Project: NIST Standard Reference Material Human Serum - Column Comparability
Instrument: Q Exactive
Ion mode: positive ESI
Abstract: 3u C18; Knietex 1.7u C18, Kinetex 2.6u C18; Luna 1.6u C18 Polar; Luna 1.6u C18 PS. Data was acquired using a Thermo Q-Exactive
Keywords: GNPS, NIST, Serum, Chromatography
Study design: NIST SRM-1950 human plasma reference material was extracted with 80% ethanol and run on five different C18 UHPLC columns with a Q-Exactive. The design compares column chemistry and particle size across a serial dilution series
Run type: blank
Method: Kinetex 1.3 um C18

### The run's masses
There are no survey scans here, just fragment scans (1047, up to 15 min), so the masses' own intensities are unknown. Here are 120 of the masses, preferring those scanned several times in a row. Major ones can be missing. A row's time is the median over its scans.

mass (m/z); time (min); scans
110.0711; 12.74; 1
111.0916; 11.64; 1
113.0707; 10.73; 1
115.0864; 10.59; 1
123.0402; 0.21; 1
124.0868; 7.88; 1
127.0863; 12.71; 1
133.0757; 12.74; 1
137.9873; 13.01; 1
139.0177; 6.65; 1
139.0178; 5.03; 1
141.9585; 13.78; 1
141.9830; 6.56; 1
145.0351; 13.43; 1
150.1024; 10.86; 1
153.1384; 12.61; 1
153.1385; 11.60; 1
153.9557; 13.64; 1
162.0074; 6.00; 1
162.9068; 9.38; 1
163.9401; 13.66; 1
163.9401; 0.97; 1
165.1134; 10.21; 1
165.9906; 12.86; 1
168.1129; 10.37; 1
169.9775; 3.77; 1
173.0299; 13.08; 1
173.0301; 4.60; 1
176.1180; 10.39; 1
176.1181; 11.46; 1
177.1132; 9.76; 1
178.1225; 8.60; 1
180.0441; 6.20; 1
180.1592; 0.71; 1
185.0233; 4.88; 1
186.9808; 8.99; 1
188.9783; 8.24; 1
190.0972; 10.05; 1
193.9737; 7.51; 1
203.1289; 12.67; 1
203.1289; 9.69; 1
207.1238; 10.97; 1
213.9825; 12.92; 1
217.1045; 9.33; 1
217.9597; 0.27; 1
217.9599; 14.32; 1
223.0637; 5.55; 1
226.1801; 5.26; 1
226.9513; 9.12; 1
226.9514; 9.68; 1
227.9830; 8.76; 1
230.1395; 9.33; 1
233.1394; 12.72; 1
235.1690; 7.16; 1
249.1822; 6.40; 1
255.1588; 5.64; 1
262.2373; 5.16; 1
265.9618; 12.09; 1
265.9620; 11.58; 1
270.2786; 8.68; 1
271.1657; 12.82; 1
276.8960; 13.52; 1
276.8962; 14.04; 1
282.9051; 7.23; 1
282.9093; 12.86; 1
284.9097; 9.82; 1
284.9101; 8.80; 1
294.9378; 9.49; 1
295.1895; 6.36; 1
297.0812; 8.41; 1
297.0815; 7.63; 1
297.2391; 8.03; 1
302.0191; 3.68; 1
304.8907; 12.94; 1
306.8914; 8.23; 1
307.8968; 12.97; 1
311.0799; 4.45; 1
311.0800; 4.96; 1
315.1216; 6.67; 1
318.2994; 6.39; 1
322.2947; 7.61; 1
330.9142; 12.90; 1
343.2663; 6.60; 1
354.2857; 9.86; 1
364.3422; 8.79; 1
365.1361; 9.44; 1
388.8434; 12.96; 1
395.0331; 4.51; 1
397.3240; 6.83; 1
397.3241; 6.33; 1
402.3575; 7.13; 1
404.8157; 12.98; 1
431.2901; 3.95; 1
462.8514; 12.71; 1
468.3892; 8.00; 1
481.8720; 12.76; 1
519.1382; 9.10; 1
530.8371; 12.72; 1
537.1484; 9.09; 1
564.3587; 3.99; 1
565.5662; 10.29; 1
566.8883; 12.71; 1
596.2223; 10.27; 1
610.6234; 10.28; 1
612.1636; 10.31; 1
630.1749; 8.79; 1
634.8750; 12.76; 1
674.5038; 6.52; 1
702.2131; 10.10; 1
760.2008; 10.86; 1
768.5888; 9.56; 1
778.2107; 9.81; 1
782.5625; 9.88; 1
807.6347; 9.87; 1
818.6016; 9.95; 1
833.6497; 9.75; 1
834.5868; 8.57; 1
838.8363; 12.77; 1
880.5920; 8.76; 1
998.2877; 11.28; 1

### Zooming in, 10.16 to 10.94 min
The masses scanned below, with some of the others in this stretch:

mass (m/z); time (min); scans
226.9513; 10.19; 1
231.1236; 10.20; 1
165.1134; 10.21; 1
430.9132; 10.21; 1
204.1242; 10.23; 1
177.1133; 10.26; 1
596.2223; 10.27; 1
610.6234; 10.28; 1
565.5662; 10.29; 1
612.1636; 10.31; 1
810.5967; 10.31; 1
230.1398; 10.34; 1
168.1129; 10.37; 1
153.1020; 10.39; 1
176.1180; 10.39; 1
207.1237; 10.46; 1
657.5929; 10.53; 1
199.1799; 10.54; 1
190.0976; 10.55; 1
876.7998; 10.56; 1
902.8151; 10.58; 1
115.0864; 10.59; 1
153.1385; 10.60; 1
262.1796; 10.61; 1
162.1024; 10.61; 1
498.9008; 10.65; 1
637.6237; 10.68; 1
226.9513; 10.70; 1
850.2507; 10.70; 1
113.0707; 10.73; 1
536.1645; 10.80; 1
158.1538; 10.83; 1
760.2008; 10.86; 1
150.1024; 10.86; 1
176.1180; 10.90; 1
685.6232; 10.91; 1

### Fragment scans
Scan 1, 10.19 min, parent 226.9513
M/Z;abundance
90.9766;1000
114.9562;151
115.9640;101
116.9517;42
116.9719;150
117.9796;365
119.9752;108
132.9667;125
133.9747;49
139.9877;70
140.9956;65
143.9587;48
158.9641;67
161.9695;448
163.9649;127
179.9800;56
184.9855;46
Likely salt cluster ion. Confidence 0.80.

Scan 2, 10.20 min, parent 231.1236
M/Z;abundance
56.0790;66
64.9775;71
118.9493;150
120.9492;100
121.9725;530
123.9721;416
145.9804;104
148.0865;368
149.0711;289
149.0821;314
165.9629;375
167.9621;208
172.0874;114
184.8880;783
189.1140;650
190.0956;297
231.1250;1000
Ion formula probably C12H15N4O+. Another ion of the same compound would help confirm this.

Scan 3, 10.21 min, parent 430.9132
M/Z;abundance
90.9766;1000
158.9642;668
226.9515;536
Likely salt cluster ion. Confidence 0.80.

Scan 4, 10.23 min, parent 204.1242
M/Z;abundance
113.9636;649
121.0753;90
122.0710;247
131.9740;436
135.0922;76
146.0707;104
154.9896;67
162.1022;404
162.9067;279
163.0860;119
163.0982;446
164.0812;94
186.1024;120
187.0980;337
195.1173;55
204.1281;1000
Mass differences fit NH3 to 187.0980. Formula: undetermined. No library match.

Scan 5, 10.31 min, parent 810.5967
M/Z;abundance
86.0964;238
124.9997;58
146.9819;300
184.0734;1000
Ion C46H85NO8P+, likely [M+H]+ of C46H84NO8P; structure open. Confidence 0.91. Class: Glycerophospholipids.
Peak assignments:
  184.0734 C5H15NO4P+
  124.9997 C2H6O4P+
  86.0964 C5H12N+

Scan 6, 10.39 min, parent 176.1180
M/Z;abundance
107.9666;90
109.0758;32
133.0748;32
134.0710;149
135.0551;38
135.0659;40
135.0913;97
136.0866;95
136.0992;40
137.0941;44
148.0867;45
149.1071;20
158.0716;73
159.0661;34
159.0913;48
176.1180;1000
Ion formula C10H14N3+; adduct and structure open. Confidence 0.99.
Peak assignments:
  176.1180 precursor
  159.0913 C10H11N2+ (loss of NH3)
  149.1071 C9H13N2+ (loss of HCN)
  148.0867 C8H10N3+ (loss of C2H4)
  137.0941 C7H11N3+•
  136.0992 C8H12N2+•
  136.0866 C7H10N3+ (loss of C3H4)
  135.0913 C8H11N2+ (loss of C2H3N)
  134.0710 C7H8N3+ (loss of C3H6)
  133.0748 C8H9N2+ (loss of C2H5N)
  109.0758 C6H9N2+ (loss of C4H5N)

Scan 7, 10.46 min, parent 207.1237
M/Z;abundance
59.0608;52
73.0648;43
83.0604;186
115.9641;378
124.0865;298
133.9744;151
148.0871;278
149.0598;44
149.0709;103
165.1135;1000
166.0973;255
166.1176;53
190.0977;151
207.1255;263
Ion formula C10H15N4O+; adduct and structure open. Confidence 0.95.
Peak assignments:
  207.1255 precursor
  190.0977 C10H12N3O+ (loss of NH3)
  166.0973 C8H12N3O+ (loss of C2H3N)
  165.1135 C8H13N4+ (loss of C2H2O)
  149.0709 C8H9N2O+ (loss of C2H6N2)
  148.0871 C8H10N3+ (loss of C2H5NO)
  124.0865 C6H10N3+ (loss of C4H5NO)
  83.0604 C4H7N2+
  73.0648 C4H9O+
  59.0608 C2H7N2+

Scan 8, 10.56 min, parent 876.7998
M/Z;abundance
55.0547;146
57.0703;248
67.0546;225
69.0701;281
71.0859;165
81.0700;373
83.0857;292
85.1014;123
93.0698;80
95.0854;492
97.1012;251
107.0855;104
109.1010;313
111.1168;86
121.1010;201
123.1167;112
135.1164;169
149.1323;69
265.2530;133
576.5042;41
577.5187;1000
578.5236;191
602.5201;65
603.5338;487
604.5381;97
Level 3: TG 52:2 | C55H102O6 | [M+NH4]+.
Peak assignments:
  603.5338 C39H71O4+
  577.5187 C37H69O4+
  265.2530 C18H33O+
  149.1323 C11H17+
  135.1164 C10H15+
  123.1167 C9H15+
  121.1010 C9H13+
  111.1168 C8H15+
  109.1010 C8H13+
  107.0855 C8H11+
  97.1012 C7H13+
  95.0854 C7H11+
  93.0698 C7H9+
  85.1014 C6H13+
  83.0857 C6H11+
  81.0700 C6H9+
  71.0859 C5H11+
  69.0701 C5H9+
  67.0546 C5H7+
  57.0703 C4H9+
  55.0547 C4H7+

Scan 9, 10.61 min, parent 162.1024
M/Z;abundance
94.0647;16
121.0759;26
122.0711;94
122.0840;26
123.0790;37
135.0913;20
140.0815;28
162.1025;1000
Ion formula C9H12N3+; adduct and structure open. Confidence 1.00.
Peak assignments:
  162.1025 precursor
  135.0913 C8H11N2+ (loss of HCN)
  123.0790 C6H9N3+•
  122.0840 C7H10N2+•
  122.0711 C6H8N3+ (loss of C3H4)
  121.0759 C7H9N2+ (loss of C2H3N)
  94.0647 C6H8N+ (loss of C3H4N2)

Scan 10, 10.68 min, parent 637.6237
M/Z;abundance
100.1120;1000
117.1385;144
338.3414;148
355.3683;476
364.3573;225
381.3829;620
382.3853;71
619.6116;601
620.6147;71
Ion C40H81N2O3+, likely [M+H]+ of C40H80N2O3; structure open. Confidence 0.98. Class: Fatty Acyls.
Peak assignments:
  619.6116 C40H79N2O2+ (loss of H2O)
  381.3829 C24H49N2O+
  364.3573 C24H46NO+
  355.3683 C22H47N2O+
  338.3414 C22H44NO+
  117.1385 C6H17N2+
  100.1120 C6H14N+

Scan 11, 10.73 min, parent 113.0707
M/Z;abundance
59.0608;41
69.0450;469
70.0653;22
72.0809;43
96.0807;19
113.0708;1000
Ion C5H9N2O+, likely [M+H]+ of C5H8N2O; structure open. Confidence 0.96. Class: Azoles.
Chance of each structure for C5H8N2O [M+H]+:
  OCCn1ccnc1 0.42
  something else 0.58
Peak assignments:
  113.0708 precursor
  70.0653 C4H8N+ (loss of HNCO)
  69.0450 C3H5N2+ (loss of C2H4O)
  59.0608 C2H7N2+ (loss of C3H2O)

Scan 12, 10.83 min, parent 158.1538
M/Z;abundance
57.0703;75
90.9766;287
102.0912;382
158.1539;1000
Ion C9H20NO+, likely [M+H]+ of C9H19NO; structure open. Confidence 0.99.
Chance of each structure for C9H19NO [M+H]+:
  3-methyl-N-(2-methylpropyl)butanamide, CC(C)CNC(=O)CC(C)C 0.04
  N,N-dibutylformamide, CCCCN(C=O)CCCC 0.04
  N-(2-methylpropyl)pentanamide, CCCCC(=O)NCC(C)C 0.04
  something else 0.88
Peak assignments:
  158.1539 precursor
  102.0912 C5H12NO+ (loss of C4H8)
  57.0703 C4H9+

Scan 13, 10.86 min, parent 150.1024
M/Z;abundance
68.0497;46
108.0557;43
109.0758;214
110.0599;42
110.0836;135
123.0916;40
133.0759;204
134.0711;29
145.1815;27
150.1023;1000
Ion formula C8H12N3+; adduct and structure open. Confidence 1.00.
Peak assignments:
  150.1023 precursor
  134.0711 C7H8N3+ (loss of CH4)
  133.0759 C8H9N2+ (loss of NH3)
  123.0916 C7H11N2+ (loss of HCN)
  109.0758 C6H9N2+ (loss of C2H3N)
  108.0557 C5H6N3+ (loss of C3H6)
  68.0497 C4H6N+ (loss of C4H6N2)

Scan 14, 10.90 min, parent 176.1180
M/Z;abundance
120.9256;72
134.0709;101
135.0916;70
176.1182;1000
Ion formula C10H14N3+; adduct and structure open. Confidence 0.99.
Peak assignments:
  176.1182 precursor
  135.0916 C8H11N2+ (loss of C2H3N)
  134.0709 C7H8N3+ (loss of C3H6)

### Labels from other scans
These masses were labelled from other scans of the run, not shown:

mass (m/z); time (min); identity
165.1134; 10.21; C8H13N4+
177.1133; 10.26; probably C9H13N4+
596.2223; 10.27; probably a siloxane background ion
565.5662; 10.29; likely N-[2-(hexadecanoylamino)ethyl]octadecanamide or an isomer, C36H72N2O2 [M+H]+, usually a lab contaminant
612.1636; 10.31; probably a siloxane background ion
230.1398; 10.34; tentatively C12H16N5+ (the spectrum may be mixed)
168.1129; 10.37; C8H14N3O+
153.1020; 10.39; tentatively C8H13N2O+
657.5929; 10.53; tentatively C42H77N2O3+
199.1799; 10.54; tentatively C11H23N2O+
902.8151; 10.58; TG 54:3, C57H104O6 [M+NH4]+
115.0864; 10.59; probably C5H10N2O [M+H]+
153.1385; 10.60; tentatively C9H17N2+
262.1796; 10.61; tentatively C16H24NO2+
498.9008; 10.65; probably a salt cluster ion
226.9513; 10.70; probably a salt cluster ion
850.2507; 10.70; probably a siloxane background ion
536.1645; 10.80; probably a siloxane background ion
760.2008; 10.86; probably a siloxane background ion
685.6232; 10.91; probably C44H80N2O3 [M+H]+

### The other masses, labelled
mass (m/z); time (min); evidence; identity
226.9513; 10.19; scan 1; probably a salt cluster ion
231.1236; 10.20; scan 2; tentatively C12H15N4O+
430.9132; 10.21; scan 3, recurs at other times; probably a salt cluster ion (perhaps background, or a peak's tail)
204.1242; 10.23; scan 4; unlabelled
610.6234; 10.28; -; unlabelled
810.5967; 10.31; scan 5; probably C46H84NO8P [M+H]+
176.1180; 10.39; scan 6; C10H14N3+
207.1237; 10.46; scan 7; C10H15N4O+
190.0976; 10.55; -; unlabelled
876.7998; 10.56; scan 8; TG 52:2, C55H102O6 [M+NH4]+
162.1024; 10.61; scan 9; C9H12N3+
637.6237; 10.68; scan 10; probably C40H80N2O3 [M+H]+
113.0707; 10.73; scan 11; probably C5H8N2O [M+H]+
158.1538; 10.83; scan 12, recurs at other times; probably C9H19NO [M+H]+ (perhaps background, or a peak's tail)
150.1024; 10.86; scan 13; C8H12N3+
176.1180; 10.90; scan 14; C10H14N3+